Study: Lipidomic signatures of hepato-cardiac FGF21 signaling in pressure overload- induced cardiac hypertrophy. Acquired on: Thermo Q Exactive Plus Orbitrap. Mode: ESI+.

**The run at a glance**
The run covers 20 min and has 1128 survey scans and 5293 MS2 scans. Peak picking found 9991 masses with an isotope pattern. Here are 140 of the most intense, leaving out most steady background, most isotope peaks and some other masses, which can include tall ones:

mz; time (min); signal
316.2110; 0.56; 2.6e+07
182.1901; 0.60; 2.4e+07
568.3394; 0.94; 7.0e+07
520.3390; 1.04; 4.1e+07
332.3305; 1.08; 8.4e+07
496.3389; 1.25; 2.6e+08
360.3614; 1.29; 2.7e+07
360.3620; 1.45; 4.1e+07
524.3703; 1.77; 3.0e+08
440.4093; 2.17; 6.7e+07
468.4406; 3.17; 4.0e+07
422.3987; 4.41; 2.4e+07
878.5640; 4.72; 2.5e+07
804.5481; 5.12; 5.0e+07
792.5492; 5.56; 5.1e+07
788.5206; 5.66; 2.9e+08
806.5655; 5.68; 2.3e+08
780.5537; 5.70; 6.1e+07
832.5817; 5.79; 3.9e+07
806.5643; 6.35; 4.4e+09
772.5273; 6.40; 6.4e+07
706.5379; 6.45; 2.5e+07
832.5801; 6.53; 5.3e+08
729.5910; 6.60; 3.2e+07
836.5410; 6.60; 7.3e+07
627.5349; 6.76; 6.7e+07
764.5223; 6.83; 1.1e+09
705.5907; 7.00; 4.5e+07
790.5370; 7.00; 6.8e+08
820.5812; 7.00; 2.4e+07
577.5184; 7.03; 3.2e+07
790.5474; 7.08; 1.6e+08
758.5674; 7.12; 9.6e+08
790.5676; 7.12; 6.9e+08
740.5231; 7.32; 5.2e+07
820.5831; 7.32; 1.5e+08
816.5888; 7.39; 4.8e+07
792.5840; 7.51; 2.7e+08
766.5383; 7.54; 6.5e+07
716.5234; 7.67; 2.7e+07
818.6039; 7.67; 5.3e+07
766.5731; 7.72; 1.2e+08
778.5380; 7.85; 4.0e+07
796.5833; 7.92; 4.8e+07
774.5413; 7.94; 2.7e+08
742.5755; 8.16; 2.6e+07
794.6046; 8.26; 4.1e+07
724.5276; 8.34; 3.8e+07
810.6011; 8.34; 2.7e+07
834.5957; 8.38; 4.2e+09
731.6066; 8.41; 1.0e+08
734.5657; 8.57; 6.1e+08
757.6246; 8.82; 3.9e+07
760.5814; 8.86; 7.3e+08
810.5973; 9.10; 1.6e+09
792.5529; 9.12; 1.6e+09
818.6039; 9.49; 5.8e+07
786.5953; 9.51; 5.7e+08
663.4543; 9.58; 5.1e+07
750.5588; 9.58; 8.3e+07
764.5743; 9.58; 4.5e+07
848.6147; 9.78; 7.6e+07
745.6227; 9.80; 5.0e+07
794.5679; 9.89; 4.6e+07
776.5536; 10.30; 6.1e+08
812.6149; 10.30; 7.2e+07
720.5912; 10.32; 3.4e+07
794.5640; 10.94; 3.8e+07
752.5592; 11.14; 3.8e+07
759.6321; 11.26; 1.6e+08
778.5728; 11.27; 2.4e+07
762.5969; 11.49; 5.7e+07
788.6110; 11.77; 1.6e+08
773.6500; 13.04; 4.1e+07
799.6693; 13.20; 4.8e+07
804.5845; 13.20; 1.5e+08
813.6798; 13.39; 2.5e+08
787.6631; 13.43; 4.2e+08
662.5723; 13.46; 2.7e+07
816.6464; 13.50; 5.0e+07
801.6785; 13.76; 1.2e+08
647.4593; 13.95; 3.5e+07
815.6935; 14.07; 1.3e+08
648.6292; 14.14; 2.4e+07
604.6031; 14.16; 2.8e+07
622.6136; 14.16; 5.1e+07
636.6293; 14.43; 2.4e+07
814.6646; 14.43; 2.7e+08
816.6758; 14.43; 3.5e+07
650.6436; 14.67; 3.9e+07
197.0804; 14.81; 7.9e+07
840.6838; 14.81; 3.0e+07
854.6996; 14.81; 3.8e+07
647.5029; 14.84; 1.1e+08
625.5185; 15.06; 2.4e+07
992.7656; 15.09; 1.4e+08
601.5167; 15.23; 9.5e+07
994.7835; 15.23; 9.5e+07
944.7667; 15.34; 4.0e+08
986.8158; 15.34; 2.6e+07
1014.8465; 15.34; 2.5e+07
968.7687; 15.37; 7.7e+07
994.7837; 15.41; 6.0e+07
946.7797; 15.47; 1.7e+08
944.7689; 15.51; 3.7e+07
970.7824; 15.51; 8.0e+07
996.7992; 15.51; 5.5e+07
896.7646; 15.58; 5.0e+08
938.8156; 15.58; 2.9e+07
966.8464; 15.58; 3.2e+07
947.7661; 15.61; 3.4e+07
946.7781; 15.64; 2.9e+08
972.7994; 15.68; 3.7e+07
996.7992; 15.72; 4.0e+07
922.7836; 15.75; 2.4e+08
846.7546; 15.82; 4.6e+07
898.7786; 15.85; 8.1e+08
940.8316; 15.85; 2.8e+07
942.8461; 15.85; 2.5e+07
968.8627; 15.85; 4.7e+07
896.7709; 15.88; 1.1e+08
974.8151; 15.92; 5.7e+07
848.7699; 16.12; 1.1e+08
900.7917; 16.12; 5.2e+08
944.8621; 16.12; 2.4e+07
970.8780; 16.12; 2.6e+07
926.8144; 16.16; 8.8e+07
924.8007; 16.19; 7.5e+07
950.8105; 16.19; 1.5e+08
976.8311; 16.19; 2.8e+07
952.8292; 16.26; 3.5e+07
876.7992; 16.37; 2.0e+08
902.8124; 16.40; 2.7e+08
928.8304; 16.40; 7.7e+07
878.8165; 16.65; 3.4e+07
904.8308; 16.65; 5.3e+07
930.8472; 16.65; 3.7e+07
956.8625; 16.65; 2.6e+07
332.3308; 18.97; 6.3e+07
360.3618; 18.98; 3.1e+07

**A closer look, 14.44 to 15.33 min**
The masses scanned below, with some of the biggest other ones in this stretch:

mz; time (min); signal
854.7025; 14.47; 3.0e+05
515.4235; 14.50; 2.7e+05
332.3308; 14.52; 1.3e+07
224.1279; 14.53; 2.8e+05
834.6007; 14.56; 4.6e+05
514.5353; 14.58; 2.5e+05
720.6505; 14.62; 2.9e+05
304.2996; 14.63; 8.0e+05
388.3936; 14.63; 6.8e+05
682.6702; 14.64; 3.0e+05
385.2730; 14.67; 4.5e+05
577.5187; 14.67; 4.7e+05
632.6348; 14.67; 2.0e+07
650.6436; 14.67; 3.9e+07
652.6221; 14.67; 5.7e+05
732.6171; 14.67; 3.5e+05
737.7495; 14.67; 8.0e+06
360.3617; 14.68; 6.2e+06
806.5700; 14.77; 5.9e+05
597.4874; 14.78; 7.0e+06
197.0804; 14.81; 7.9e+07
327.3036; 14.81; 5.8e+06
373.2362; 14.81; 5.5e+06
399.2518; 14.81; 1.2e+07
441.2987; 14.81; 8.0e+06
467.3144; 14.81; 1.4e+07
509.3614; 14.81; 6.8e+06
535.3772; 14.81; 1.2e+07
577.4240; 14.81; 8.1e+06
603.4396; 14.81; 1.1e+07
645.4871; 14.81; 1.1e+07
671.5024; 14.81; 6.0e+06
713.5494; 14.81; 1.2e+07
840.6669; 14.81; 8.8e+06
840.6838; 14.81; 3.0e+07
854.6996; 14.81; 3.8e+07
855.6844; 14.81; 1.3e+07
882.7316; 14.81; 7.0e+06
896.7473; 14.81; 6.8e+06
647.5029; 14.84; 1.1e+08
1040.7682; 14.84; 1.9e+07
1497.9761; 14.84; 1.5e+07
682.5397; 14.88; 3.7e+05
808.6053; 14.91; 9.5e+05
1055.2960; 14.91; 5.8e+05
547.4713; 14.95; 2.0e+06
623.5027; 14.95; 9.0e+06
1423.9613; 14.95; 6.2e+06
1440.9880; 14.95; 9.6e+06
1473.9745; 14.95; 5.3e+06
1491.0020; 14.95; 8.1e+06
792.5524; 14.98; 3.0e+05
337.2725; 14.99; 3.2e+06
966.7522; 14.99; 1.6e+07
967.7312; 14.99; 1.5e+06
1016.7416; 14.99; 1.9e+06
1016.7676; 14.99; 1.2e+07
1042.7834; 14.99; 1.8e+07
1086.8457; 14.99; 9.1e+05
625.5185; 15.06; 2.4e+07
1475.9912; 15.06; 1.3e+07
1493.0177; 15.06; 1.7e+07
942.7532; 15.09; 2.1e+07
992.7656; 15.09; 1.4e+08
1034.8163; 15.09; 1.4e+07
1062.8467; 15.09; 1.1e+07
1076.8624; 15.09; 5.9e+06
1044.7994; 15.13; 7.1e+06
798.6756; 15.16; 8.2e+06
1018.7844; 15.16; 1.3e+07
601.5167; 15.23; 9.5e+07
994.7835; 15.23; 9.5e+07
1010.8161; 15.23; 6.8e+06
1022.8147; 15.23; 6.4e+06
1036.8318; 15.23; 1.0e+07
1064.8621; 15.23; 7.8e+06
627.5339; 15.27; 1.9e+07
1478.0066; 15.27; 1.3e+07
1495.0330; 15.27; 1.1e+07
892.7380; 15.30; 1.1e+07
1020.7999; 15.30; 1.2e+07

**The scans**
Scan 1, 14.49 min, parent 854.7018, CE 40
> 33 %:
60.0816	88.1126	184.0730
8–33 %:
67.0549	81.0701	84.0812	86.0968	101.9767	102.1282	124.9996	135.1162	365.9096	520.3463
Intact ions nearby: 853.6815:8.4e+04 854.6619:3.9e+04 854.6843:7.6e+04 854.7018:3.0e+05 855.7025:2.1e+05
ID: Lipid: PC O-42:3 (C50H96NO7P, [M+H]+).
Annotated peaks: 184.0730 = C5H15NO4P+; 124.9996 = C2H6O4P+; 102.1282 = C6H16N+; 88.1126 = C5H14N+; 86.0968 = C5H12N+; 84.0812 = C5H10N+; 81.0701 = C6H9+; 67.0549 = C5H7+; 60.0816 = C3H10N+

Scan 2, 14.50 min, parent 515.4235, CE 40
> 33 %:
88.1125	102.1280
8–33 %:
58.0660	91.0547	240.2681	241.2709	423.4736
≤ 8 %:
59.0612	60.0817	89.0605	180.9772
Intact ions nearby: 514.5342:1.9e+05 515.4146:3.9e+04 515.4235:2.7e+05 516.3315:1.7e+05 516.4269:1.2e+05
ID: By mass alone: 102.1280 C6H16N+, 91.0547 C7H7+, 89.0605 C4H9O2+, 88.1125 C5H14N+, 60.0817 C3H10N+, 59.0612 C2H7N2+, 58.0660 C3H8N+. Tentative formulas, best first: C29H59N2O3S+ 0.19.

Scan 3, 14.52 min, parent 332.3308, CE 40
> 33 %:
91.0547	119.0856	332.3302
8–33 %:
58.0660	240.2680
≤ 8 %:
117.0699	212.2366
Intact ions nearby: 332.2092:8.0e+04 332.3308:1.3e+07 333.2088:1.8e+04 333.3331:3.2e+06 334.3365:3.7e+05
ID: Best ion formula, uncertain: C23H42N+.
Possible structures for C23H42N [M]+ (probability): dodecyl-[(4-ethylphenyl)methyl]-dimethylazanium, CCCCCCCCCCCC[N+](C)(C)Cc1ccc(CC)cc1 (27%); Benzyl-dimethyl-tetradecylammonium, CCCCCCCCCCCCCC[N+](C)(C)Cc1ccccc1 (8%); dodecyl-dimethyl-(1-phenylpropan-2-yl)azanium, CCCCCCCCCCCC[N+](C)(C)C(C)Cc1ccccc1 (6%); something else (59%)
Annotated peaks: 332.3302 = precursor; 240.2680 = C16H34N+ (loss of C7H8); 212.2366 = C14H30N+; 119.0856 = C9H11+; 117.0699 = C9H9+; 91.0547 = C7H7+; 58.0660 = C3H8N+

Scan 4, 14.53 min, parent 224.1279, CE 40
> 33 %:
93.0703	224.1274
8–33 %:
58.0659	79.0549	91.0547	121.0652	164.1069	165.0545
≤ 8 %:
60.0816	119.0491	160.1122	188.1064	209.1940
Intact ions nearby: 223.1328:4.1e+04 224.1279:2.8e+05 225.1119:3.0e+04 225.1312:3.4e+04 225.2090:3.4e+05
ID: The ion is C12H18NO3+.
Annotated peaks: 224.1274 = precursor; 188.1064 = C12H14NO+ (loss of 2 H2O); 165.0545 = C9H9O3+ (loss of C3H9N); 164.1069 = C10H14NO+ (loss of C2H4O2); 160.1122 = C11H14N+ (loss of CH2O2 + H2O); 121.0652 = C8H9O+; 119.0491 = C8H7O+; 93.0703 = C7H9+; 91.0547 = C7H7+; 79.0549 = C6H7+; 60.0816 = C3H10N+; 58.0659 = C3H8N+

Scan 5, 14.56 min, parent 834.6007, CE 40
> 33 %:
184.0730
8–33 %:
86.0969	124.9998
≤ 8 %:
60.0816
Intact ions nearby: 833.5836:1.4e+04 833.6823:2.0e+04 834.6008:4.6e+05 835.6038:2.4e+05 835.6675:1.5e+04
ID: PC 40:6, C48H84NO8P, [M+H]+; phosphatidylcholine by its class-specific fragments.
Annotated peaks: 184.0730 = C5H15NO4P+; 124.9998 = C2H6O4P+; 86.0969 = C5H12N+; 60.0816 = C3H10N+

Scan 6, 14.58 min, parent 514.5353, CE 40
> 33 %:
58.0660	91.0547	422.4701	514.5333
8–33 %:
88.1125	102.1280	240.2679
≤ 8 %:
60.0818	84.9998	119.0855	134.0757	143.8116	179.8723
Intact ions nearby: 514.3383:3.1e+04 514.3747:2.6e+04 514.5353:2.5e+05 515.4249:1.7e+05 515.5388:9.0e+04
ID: C36H68N+; most likely C36H68N as [M]+. No structure assigned.
Annotated peaks: 514.5333 = precursor; 240.2679 = C16H34N+; 119.0855 = C9H11+; 102.1280 = C6H16N+; 91.0547 = C7H7+; 88.1125 = C5H14N+; 60.0818 = C3H10N+; 58.0660 = C3H8N+

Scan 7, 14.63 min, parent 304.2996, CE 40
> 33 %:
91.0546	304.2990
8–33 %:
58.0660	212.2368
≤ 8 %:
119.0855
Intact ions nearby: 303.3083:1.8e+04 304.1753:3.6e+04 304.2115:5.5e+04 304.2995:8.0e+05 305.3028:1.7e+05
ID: [M]+ of C21H38N: Benzododecinium, CCCCCCCCCCCC[N+](C)(C)Cc1ccccc1, or an isomer much like it.
Annotated peaks: 304.2990 = precursor; 212.2368 = C14H30N+ (loss of C7H8); 119.0855 = C9H11+; 91.0546 = C7H7+; 58.0660 = C3H8N+

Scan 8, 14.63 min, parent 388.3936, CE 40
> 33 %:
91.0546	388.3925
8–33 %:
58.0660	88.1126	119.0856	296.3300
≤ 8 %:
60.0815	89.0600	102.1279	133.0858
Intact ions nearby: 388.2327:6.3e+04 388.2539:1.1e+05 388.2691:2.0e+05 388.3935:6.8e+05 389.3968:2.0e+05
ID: The ion is C27H50N+.
Annotated peaks: 388.3925 = precursor; 119.0856 = C9H11+; 102.1279 = C6H16N+; 91.0546 = C7H7+; 88.1126 = C5H14N+; 60.0815 = C3H10N+; 58.0660 = C3H8N+

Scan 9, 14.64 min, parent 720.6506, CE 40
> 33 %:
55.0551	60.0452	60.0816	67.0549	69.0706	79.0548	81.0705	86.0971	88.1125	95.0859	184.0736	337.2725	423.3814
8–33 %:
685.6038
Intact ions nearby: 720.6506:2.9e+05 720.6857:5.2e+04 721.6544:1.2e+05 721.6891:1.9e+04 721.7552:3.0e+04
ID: By mass alone: 95.0859 C7H11+, 88.1125 C5H14N+, 86.0971 C5H12N+, 81.0705 C6H9+, 79.0548 C6H7+, 69.0706 C5H9+, 67.0549 C5H7+, 60.0816 C3H10N+, 60.0452 C2H6NO+, 55.0551 C4H7+.

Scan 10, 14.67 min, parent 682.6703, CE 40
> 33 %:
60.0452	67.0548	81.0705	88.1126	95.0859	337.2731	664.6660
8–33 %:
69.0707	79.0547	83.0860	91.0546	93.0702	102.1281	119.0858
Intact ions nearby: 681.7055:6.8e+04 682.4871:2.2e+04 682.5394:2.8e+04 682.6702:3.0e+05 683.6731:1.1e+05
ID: Tentative formulas, best first: C43H88NO4+ 0.82. If C43H88NO4+: fragment formulas: 664.6660 C43H86NO3+, 337.2731 C21H37O3+, 119.0858 C9H11+, 95.0859 C7H11+, 93.0702 C7H9+, 91.0546 C7H7+, 83.0860 C6H11+, 81.0705 C6H9+, 79.0547 C6H7+, 69.0707 C5H9+, 67.0548 C5H7+.

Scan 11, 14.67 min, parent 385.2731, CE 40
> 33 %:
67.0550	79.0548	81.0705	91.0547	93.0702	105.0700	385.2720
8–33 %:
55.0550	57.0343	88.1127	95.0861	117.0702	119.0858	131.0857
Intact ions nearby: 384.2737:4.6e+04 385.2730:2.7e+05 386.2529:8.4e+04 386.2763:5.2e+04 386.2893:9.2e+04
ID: By mass alone: 131.0857 C10H11+, 119.0858 C9H11+, 117.0702 C9H9+, 105.0700 C8H9+, 95.0861 C7H11+, 93.0702 C7H9+, 91.0547 C7H7+, 88.1127 C5H14N+, 81.0705 C6H9+, 79.0548 C6H7+, 67.0550 C5H7+, 57.0343 C3H5O+, 55.0550 C4H7+. Possible markers: 91.0547 (benzyl or tropylium).

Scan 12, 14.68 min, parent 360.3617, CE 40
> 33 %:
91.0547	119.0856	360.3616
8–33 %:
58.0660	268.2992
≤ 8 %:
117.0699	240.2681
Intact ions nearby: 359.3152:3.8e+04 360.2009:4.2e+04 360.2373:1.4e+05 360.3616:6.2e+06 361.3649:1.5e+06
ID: The ion is C25H46N+.
Annotated peaks: 360.3616 = precursor; 268.2992 = C18H38N+ (loss of C7H8); 240.2681 = C16H34N+; 119.0856 = C9H11+; 117.0699 = C9H9+; 91.0547 = C7H7+; 58.0660 = C3H8N+

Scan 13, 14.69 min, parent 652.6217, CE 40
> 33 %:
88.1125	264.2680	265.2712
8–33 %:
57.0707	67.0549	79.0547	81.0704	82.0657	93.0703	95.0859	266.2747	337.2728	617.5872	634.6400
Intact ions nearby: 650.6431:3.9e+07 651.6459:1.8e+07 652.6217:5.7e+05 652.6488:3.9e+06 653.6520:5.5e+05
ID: The ion is C41H82NO4+. The spectrum may be mixed.
Annotated peaks: 617.5872 = C41H77O3+ (loss of H2O + NH3); 337.2728 = C21H37O3+; 264.2680 = C18H34N+; 95.0859 = C7H11+; 93.0703 = C7H9+; 88.1125 = C5H14N+; 82.0657 = C5H8N+; 81.0704 = C6H9+; 79.0547 = C6H7+; 67.0549 = C5H7+; 57.0707 = C4H9+

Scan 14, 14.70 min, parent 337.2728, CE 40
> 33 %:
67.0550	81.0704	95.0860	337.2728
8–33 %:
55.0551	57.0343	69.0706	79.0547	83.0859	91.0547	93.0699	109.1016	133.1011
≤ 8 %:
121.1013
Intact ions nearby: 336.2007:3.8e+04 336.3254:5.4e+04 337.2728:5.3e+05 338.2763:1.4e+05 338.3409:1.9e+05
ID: Lipid MG 18:2 (C21H38O4, [M+H-H2O]+); chains and positions are not fixed.
Annotated peaks: 337.2728 = precursor; 133.1011 = C10H13+; 121.1013 = C9H13+; 109.1016 = C8H13+; 95.0860 = C7H11+; 93.0699 = C7H9+; 91.0547 = C7H7+; 83.0859 = C6H11+; 81.0704 = C6H9+; 79.0547 = C6H7+; 69.0706 = C5H9+; 67.0550 = C5H7+; 57.0343 = C3H5O+; 55.0551 = C4H7+

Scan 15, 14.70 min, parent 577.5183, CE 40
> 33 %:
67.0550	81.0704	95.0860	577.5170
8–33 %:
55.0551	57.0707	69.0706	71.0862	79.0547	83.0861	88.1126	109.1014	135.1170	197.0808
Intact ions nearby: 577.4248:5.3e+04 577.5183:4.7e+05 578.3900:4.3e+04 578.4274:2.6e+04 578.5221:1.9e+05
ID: The ion is C37H69O4+.
Annotated peaks: 577.5170 = precursor; 197.0808 = C10H13O4+; 135.1170 = C10H15+; 109.1014 = C8H13+; 95.0860 = C7H11+; 83.0861 = C6H11+; 81.0704 = C6H9+; 79.0547 = C6H7+; 71.0862 = C5H11+; 69.0706 = C5H9+; 67.0550 = C5H7+; 57.0707 = C4H9+; 55.0551 = C4H7+

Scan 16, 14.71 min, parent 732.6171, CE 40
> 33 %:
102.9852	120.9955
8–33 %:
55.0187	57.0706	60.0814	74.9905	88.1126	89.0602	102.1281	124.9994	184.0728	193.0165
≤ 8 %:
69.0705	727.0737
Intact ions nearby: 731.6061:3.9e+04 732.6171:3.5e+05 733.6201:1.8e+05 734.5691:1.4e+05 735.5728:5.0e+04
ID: By mass alone: 102.1281 C6H16N+, 89.0602 C4H9O2+, 88.1126 C5H14N+, 69.0705 C5H9+, 60.0814 C3H10N+, 57.0706 C4H9+, 55.0187 C3H3O+. Tentative formulas, best first: C42H86NO6S+ 0.08.

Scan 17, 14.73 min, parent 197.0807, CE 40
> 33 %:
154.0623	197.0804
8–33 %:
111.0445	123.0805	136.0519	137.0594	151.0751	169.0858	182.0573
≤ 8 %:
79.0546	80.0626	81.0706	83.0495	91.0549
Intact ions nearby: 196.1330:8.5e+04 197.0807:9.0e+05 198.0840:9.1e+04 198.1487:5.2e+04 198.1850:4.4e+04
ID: The ion is C10H13O4+.
Annotated peaks: 197.0804 = precursor; 182.0573 = C9H10O4+•; 169.0858 = C9H13O3+ (loss of CO); 154.0623 = C8H10O3+•; 151.0751 = C9H11O2+ (loss of CH2O2); 137.0594 = C8H9O2+ (loss of C2H4O2); 136.0519 = C8H8O2+•; 123.0805 = C8H11O+ (loss of C2H2O3); 111.0445 = C6H7O2+ (loss of C4H6O2); 91.0549 = C7H7+; 83.0495 = C5H7O+; 81.0706 = C6H9+; 79.0546 = C6H7+

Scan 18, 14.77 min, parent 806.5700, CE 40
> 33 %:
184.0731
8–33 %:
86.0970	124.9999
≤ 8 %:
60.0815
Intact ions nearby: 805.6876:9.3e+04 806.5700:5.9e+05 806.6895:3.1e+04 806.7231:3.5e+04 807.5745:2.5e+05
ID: phosphatidylcholine; PC 38:6; C46H80NO8P; [M+H]+.
Annotated peaks: 184.0731 = C5H15NO4P+; 124.9999 = C2H6O4P+; 86.0970 = C5H12N+; 60.0815 = C3H10N+

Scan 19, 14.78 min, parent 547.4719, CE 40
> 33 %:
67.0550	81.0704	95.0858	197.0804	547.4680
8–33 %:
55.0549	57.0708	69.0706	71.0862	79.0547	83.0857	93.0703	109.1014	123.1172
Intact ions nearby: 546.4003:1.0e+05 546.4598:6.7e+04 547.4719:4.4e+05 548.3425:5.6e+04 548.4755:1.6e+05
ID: By mass alone: 123.1172 C9H15+, 109.1014 C8H13+, 95.0858 C7H11+, 93.0703 C7H9+, 83.0857 C6H11+, 81.0704 C6H9+, 79.0547 C6H7+, 71.0862 C5H11+, 69.0706 C5H9+, 67.0550 C5H7+, 57.0708 C4H9+, 55.0549 C4H7+.

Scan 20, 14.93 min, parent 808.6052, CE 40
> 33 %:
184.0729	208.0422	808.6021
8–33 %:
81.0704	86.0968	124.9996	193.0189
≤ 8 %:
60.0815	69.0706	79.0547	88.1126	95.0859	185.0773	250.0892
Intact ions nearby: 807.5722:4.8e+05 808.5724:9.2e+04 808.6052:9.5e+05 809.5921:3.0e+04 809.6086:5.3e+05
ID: By mass alone: 95.0859 C7H11+, 88.1126 C5H14N+, 86.0968 C5H12N+, 81.0704 C6H9+, 69.0706 C5H9+, 60.0815 C3H10N+.

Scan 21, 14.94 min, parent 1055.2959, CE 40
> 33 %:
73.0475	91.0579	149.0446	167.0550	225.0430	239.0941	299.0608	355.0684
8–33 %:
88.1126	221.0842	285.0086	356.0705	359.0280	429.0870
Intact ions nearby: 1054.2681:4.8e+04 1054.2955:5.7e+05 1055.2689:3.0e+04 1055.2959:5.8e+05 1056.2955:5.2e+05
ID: By mass alone: 88.1126 C5H14N+.

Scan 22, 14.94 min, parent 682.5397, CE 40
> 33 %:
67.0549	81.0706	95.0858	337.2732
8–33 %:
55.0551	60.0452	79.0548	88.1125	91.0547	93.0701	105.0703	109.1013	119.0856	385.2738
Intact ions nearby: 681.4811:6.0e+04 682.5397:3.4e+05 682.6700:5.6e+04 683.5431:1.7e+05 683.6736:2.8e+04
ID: The ion is C43H72NO5+. Class: Glycerolipids.
Annotated peaks: 385.2738 = C25H37O3+; 337.2732 = C21H37O3+; 119.0856 = C9H11+; 109.1013 = C8H13+; 105.0703 = C8H9+; 95.0858 = C7H11+; 93.0701 = C7H9+; 91.0547 = C7H7+; 81.0706 = C6H9+; 79.0548 = C6H7+; 67.0549 = C5H7+; 55.0551 = C4H7+

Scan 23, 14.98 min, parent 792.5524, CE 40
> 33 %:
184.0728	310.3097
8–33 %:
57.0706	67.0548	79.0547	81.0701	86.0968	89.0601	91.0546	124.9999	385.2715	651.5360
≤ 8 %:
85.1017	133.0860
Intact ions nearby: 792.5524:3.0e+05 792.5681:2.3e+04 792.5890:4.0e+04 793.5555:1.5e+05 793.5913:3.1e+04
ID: The ion is C45H79NO8P+.
Annotated peaks: 651.5360 = C43H71O4+; 385.2715 = C18H42O6P+; 310.3097 = C20H40NO+; 184.0728 = C5H15NO4P+; 124.9999 = C2H6O4P+; 91.0546 = C7H7+; 86.0968 = C5H12N+; 85.1017 = C6H13+; 81.0701 = C6H9+; 79.0547 = C6H7+; 67.0548 = C5H7+; 57.0706 = C4H9+

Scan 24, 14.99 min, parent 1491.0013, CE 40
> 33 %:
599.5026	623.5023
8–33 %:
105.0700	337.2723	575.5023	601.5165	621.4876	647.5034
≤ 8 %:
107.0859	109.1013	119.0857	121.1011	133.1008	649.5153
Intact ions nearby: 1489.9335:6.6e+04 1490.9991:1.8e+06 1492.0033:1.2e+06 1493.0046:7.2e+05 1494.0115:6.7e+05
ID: The ion is C81H147NNaO17P2+. Another ion of the same compound would help confirm this. Much of the strong signal is not assigned to this ion.

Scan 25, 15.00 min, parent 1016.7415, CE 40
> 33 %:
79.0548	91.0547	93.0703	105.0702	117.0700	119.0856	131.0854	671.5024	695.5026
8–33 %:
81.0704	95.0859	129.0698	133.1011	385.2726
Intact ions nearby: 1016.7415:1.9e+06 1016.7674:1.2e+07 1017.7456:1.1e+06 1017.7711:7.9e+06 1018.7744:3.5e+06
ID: By mass alone: 133.1011 C10H13+, 131.0854 C10H11+, 129.0698 C10H9+, 119.0856 C9H11+, 117.0700 C9H9+, 105.0702 C8H9+, 95.0859 C7H11+, 93.0703 C7H9+, 91.0547 C7H7+, 81.0704 C6H9+, 79.0548 C6H7+. Possible markers: 91.0547 (benzyl or tropylium). The spectrum may be mixed.

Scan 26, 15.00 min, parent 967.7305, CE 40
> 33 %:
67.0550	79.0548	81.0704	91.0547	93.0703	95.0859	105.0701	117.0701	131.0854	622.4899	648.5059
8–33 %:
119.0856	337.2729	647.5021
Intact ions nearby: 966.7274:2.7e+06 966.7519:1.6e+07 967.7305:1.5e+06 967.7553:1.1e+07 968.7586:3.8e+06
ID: By mass alone: 131.0854 C10H11+, 119.0856 C9H11+, 117.0701 C9H9+, 105.0701 C8H9+, 95.0859 C7H11+, 93.0703 C7H9+, 91.0547 C7H7+, 81.0704 C6H9+, 79.0548 C6H7+, 67.0550 C5H7+. Possible markers: 91.0547 (benzyl or tropylium). The spectrum may be mixed.

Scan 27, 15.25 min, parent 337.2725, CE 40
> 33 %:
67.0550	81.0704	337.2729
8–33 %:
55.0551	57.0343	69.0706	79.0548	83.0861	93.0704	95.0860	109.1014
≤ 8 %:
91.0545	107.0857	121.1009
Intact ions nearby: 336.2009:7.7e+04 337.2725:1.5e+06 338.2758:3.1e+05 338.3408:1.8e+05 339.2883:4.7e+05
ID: This mass peaks at the same time as that of scan 24, whose fragments include this mass, so it may be a piece formed before the scan. Going by this scan only: Lipid MG 18:2 (C21H38O4, [M+H-H2O]+); chains and positions are not fixed.
Annotated peaks: 337.2729 = precursor; 121.1009 = C9H13+; 109.1014 = C8H13+; 107.0857 = C8H11+; 95.0860 = C7H11+; 93.0704 = C7H9+; 91.0545 = C7H7+; 83.0861 = C6H11+; 81.0704 = C6H9+; 79.0548 = C6H7+; 69.0706 = C5H9+; 67.0550 = C5H7+; 57.0343 = C3H5O+; 55.0551 = C4H7+

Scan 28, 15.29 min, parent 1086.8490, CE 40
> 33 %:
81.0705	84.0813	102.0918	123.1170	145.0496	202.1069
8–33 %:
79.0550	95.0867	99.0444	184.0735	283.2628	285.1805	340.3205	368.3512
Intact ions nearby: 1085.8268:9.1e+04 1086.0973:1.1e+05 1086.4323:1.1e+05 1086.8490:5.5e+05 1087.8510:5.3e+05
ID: By mass alone: 123.1170 C9H15+, 95.0867 C7H11+, 84.0813 C5H10N+, 81.0705 C6H9+, 79.0550 C6H7+. Possible markers: 84.0813 (lysine or pipecolate immonium).

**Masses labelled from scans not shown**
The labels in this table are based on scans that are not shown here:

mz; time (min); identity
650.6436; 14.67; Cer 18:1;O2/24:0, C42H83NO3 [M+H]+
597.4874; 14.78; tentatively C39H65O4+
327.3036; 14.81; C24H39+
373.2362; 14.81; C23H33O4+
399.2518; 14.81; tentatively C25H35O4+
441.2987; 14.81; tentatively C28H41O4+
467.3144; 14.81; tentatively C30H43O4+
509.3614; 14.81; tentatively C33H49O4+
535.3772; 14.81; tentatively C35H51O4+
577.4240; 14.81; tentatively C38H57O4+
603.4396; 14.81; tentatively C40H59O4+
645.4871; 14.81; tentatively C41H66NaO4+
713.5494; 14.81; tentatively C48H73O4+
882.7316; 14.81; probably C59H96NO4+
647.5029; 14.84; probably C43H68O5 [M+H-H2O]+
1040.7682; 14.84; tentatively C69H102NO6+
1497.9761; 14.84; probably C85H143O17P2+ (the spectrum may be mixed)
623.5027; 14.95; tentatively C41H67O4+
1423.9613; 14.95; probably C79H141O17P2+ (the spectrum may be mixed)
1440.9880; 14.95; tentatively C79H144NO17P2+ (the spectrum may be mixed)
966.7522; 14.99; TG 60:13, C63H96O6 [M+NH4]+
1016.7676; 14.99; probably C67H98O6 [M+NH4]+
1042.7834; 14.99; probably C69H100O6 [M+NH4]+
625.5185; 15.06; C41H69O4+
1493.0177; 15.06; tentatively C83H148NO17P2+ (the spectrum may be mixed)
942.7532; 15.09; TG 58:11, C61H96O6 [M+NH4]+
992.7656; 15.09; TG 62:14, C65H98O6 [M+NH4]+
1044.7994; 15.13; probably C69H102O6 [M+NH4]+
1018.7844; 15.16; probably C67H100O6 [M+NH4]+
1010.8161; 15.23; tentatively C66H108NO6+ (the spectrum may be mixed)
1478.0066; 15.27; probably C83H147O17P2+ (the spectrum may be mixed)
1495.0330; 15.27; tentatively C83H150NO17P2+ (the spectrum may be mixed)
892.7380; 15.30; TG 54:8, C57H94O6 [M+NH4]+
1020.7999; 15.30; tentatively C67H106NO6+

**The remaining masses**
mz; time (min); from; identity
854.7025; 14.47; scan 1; PC O-42:3, C50H96NO7P [M+H]+
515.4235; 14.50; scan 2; no label
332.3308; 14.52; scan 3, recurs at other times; tentatively C23H42N+ (perhaps background, or a peak's tail)
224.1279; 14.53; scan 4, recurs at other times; C12H18NO3+ (perhaps background, or a peak's tail)
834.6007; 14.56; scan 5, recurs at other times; PC 40:6, C48H84NO8P [M+H]+ (perhaps background, or a peak's tail)
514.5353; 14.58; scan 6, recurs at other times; probably C36H68N [M]+ (perhaps background, or a peak's tail)
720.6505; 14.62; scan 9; no label
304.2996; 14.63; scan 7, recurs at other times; Benzododecinium or an isomer, C21H38N [M]+, usually a lab contaminant (perhaps background, or a peak's tail)
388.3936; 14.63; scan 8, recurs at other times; C27H50N+ (perhaps background, or a peak's tail)
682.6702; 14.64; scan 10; no label
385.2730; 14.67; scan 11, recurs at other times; no label (perhaps background, or a peak's tail)
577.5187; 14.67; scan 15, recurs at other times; C37H69O4+ (perhaps background, or a peak's tail)
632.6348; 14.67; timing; probably [M+H-H2O]+ of the molecule that gives 650.6436 (Cer 18:1;O2/24:0)
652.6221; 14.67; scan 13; C41H82NO4+ (the spectrum may be mixed)
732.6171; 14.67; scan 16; no label
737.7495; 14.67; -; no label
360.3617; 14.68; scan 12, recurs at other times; C25H46N+ (perhaps background, or a peak's tail)
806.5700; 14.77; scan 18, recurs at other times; PC 38:6, C46H80NO8P [M+H]+ (perhaps background, or a peak's tail)
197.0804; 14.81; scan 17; C10H13O4+
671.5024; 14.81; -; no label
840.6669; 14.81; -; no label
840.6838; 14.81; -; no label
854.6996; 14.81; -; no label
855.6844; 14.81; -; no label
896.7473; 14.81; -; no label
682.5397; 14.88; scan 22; C43H72NO5+
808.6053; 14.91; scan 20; no label
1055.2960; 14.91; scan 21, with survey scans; probably an isotope peak of 1054.2955
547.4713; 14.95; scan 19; no label
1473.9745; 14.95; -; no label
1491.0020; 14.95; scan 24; probably C81H147NNaO17P2+ (the spectrum may be mixed)
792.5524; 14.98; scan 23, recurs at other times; C45H79NO8P+ (perhaps background, or a peak's tail)
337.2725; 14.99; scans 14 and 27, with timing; MG 18:2, C21H38O4 [M+H-H2O]+, though it may just be an in-source fragment of the molecule that gives 1491.0020 (C81H147NNaO17P2+)
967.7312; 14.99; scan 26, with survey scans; probably an isotope peak of 966.7275
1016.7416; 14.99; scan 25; no label
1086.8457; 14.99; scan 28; no label
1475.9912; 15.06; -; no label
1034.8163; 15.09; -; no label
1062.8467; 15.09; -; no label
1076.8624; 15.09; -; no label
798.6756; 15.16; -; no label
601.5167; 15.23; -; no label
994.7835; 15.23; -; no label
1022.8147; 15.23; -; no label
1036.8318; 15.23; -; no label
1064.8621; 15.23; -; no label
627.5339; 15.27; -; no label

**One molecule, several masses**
- At 14.67 min, 2 masses probably come from one molecule, Cer 18:1;O2/24:0 (C42H83NO3): 650.6436 [M+H]+ and 632.6348 [M+H-H2O]+.